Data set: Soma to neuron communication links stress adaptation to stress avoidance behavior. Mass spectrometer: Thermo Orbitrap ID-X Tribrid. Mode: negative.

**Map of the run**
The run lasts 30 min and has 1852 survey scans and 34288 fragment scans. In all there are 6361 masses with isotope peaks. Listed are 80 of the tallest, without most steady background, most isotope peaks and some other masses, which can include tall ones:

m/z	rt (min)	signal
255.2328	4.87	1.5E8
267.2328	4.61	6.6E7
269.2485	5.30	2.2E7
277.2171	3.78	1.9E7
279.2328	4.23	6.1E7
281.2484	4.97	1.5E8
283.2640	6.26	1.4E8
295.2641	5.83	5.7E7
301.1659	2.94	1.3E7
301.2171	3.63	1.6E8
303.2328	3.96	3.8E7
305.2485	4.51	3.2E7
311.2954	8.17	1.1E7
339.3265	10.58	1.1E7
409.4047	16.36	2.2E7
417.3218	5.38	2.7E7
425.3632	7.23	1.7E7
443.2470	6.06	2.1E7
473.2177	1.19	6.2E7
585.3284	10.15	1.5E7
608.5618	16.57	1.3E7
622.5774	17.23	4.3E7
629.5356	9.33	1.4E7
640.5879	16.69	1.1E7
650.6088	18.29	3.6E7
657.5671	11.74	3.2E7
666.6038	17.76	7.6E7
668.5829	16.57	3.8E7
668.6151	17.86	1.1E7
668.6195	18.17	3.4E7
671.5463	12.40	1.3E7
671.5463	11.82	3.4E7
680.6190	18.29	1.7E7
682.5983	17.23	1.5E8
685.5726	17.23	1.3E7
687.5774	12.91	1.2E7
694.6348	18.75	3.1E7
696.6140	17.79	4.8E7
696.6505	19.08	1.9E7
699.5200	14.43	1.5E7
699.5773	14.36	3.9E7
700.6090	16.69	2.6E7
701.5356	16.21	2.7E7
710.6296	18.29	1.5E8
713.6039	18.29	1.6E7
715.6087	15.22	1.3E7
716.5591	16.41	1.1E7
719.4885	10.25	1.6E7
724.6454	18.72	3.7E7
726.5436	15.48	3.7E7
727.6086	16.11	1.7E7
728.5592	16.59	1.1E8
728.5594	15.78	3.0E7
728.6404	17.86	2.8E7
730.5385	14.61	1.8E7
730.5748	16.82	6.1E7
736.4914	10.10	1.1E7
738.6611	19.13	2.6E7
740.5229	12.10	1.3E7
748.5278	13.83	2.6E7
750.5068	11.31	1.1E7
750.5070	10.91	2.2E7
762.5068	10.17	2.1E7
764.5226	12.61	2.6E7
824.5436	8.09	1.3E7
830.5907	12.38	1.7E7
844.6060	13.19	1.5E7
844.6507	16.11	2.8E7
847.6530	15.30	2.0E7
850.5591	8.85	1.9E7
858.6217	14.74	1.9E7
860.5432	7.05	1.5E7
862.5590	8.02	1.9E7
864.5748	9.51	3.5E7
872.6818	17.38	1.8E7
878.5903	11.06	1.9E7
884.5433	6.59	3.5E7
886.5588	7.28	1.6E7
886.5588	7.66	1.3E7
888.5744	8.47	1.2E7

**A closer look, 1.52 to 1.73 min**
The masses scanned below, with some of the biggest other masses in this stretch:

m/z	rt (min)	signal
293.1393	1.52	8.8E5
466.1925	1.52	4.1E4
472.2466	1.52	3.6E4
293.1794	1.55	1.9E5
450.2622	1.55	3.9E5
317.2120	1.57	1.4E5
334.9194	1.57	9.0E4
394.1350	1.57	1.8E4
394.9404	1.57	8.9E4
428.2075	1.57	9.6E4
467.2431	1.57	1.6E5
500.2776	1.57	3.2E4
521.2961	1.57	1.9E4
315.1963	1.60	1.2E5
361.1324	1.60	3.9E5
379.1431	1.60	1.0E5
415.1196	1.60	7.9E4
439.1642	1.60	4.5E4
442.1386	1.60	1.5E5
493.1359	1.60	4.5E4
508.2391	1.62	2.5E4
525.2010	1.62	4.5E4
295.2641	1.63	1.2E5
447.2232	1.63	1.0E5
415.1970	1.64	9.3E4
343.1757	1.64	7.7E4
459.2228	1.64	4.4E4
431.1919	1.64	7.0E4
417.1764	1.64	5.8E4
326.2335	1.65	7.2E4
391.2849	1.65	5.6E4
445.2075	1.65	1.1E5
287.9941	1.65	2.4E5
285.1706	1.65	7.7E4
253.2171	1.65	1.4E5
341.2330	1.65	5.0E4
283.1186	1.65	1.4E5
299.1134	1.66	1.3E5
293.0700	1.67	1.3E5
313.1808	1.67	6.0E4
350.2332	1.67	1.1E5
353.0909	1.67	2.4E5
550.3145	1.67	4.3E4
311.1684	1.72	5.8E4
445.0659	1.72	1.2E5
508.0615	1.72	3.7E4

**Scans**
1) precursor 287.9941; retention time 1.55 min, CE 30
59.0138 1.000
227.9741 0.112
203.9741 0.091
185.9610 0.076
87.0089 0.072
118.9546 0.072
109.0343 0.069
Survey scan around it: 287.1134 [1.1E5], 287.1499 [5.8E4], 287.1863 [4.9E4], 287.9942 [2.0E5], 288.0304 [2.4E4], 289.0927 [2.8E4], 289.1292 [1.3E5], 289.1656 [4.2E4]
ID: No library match. Tentative formulas, best first: C6H11NO8PS-, score 0.09. Mass differences fit C2H4O2 to 227.9741.

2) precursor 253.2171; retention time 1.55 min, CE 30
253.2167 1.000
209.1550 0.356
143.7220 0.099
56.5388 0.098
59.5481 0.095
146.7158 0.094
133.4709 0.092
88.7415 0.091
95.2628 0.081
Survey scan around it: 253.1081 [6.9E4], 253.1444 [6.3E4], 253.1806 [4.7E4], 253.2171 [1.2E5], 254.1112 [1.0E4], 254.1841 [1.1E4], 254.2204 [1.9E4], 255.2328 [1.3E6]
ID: Composition C16H29O2-; not identified further. A better scan would help confirm this. The spectrum may be mixed.

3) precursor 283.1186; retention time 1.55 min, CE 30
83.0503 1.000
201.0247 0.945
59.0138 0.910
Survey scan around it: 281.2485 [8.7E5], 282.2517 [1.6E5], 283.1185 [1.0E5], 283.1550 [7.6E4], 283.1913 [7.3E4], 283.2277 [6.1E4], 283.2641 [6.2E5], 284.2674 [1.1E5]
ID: Ion formula probably C14H19O6-. (p = 0.64) The spectrum may be mixed.
Assigned peaks: 59.0138 C2H3O2-; 83.0503 C5H7O-

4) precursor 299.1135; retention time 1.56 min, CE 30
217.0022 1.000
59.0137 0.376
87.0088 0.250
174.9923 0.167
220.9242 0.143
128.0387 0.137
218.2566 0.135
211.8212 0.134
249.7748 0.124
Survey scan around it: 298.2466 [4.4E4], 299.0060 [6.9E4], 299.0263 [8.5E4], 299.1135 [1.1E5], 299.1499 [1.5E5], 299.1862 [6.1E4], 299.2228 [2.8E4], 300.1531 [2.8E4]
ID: Ion formula probably C14H19O7-. This ion alone may not settle the call. The spectrum may be mixed.

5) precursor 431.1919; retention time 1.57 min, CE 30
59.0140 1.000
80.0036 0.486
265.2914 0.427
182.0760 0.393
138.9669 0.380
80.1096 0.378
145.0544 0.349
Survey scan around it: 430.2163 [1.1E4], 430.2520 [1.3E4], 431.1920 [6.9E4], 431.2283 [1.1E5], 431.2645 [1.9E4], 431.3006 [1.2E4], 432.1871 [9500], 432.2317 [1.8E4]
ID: Ion formula probably C20H31O10-. A better scan would help confirm this. Some main peaks are unassigned, so the spectrum may be mixed. The spectrum may be mixed.

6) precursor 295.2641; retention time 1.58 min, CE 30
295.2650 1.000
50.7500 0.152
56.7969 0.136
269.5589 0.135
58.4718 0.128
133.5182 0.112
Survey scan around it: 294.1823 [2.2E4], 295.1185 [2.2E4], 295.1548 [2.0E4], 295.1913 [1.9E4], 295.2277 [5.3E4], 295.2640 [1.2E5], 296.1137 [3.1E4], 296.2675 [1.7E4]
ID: Ion formula probably C19H35O2-. A better scan would help confirm this. The spectrum may be mixed.

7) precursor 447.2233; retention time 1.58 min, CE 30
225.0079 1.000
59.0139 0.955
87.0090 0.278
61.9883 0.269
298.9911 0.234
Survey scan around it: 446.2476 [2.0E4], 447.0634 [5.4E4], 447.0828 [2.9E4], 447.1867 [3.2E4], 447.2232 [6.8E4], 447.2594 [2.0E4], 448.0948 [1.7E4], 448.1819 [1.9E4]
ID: Ion formula probably C21H35O10-. Some main peaks are unassigned, so the spectrum may be mixed. The spectrum may be mixed.

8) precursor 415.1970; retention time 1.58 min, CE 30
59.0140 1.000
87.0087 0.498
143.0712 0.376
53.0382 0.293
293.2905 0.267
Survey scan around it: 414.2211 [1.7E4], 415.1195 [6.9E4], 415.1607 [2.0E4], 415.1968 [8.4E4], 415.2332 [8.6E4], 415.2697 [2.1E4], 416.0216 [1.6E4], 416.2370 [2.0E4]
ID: Ion formula probably C20H31O9-. A better scan would help confirm this. (p = 0.86) The spectrum may be mixed.
Assigned peaks: 59.0140 C2H3O2-; 87.0087 C3H3O3-; 143.0712 C7H11O3-

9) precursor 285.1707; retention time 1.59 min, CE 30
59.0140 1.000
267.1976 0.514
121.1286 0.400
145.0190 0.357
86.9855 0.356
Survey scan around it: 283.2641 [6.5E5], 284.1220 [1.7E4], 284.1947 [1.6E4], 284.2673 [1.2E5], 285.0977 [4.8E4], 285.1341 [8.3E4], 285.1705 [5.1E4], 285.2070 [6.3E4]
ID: Ion formula probably C15H25O5-. A better scan would help confirm this. The spectrum may be mixed.

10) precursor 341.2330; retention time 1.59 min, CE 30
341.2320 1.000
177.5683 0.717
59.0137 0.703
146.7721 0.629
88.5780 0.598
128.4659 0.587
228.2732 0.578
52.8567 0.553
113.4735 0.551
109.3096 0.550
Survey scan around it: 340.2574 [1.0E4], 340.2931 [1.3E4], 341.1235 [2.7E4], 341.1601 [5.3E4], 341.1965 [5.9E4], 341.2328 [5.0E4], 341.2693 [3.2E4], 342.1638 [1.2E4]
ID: Composition C19H33O5-; not identified further. A better scan would help confirm this. Some main peaks are unassigned, so the spectrum may be mixed. The spectrum may be mixed.

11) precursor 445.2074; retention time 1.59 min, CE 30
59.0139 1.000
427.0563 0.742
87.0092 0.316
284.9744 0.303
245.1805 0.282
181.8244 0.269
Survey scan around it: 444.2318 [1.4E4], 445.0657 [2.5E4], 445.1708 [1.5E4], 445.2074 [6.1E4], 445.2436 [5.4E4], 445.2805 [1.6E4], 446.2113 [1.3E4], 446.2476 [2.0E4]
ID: Ion formula probably C21H33O10-. This ion alone may not settle the call. The spectrum may be mixed.

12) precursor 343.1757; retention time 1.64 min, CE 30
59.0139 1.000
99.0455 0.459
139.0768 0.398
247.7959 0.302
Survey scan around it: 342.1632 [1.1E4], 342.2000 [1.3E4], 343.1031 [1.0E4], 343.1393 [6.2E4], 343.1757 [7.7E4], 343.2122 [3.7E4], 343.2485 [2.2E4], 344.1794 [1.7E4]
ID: Composition C17H27O7-; not identified further. (p = 0.98).
Assigned peaks: 59.0139 C2H3O2-; 99.0455 C5H7O2-; 139.0768 C8H11O2-

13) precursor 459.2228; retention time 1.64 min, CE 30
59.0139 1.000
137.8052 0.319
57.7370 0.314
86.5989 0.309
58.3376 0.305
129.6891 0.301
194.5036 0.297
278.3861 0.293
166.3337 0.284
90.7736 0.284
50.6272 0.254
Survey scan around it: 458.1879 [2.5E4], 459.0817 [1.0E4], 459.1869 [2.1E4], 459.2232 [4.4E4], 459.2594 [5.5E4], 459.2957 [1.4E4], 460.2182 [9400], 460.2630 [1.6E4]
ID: Composition C22H35O10-; not identified further. A better scan would help confirm this. Some main peaks are unassigned, so the spectrum may be mixed. The spectrum may be mixed.

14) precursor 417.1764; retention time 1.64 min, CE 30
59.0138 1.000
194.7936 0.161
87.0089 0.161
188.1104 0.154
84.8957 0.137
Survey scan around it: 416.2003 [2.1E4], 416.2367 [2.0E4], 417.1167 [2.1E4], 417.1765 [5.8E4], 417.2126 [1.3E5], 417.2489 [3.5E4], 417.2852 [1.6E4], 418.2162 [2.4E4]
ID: Ion formula probably C19H29O10-. A better scan would help confirm this. (p = 0.90) The spectrum may be mixed.
Assigned peaks: 59.0138 C2H3O2-; 87.0089 C3H3O3-

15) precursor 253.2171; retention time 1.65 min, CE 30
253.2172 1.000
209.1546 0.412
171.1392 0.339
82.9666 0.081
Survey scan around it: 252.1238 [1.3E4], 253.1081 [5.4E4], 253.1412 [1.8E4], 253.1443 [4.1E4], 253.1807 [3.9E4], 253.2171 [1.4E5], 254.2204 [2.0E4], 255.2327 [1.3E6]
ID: Ion C16H29O2-, likely [M-H]- of C16H30O2; structure open. (p = 0.73) The spectrum may be mixed.
Assigned peaks: 171.1392 C10H19O2- (C6H10 lost); 209.1546 C13H21O2- (C3H8 lost); 253.2172 C16H29O2- precursor

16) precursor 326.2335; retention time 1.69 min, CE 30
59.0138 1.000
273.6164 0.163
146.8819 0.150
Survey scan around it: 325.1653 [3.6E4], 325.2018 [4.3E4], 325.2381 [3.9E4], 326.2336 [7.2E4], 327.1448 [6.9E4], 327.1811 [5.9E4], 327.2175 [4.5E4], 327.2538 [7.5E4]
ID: Ion formula probably C18H32NO4-. A better scan would help confirm this. (p = 0.87).
Assigned peaks: 59.0138 C2H3O2-

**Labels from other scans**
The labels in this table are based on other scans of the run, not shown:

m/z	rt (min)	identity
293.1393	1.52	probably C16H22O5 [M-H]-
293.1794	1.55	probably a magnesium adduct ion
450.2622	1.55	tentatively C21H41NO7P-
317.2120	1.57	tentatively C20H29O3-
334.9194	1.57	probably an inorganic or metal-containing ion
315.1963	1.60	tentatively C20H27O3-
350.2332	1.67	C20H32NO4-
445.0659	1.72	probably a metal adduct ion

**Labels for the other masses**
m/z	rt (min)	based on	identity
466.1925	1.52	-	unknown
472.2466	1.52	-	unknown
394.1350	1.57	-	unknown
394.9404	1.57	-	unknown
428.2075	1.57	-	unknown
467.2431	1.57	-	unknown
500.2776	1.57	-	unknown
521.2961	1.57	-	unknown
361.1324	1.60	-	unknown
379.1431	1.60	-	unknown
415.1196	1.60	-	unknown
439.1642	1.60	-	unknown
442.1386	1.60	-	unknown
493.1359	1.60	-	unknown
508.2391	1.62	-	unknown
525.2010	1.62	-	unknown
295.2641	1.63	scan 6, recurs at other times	tentatively C19H35O2- (the spectrum may be mixed) (perhaps background, or a peak's tail)
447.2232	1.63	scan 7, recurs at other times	tentatively C21H35O10- (the spectrum may be mixed) (perhaps background, or a peak's tail)
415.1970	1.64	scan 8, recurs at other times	tentatively C20H31O9- (the spectrum may be mixed) (perhaps background, or a peak's tail)
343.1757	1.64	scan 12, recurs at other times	C17H27O7- (perhaps background, or a peak's tail)
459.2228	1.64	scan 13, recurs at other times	probably C22H35O10- (the spectrum may be mixed) (perhaps background, or a peak's tail)
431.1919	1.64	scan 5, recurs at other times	tentatively C20H31O10- (the spectrum may be mixed) (perhaps background, or a peak's tail)
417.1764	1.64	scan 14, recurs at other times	tentatively C19H29O10- (the spectrum may be mixed) (perhaps background, or a peak's tail)
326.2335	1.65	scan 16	tentatively C18H32NO4-
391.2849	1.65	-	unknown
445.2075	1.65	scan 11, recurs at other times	tentatively C21H33O10- (the spectrum may be mixed) (perhaps background, or a peak's tail)
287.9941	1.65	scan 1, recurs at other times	unknown (perhaps background, or a peak's tail)
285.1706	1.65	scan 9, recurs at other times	tentatively C15H25O5- (the spectrum may be mixed) (perhaps background, or a peak's tail)
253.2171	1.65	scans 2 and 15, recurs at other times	probably C16H30O2 [M-H]- (the spectrum may be mixed) (perhaps background, or a peak's tail)
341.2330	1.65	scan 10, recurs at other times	probably C19H33O5- (the spectrum may be mixed) (perhaps background, or a peak's tail)
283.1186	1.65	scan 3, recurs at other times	tentatively C14H19O6- (the spectrum may be mixed) (perhaps background, or a peak's tail)
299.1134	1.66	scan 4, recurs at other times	tentatively C14H19O7- (the spectrum may be mixed) (perhaps background, or a peak's tail)
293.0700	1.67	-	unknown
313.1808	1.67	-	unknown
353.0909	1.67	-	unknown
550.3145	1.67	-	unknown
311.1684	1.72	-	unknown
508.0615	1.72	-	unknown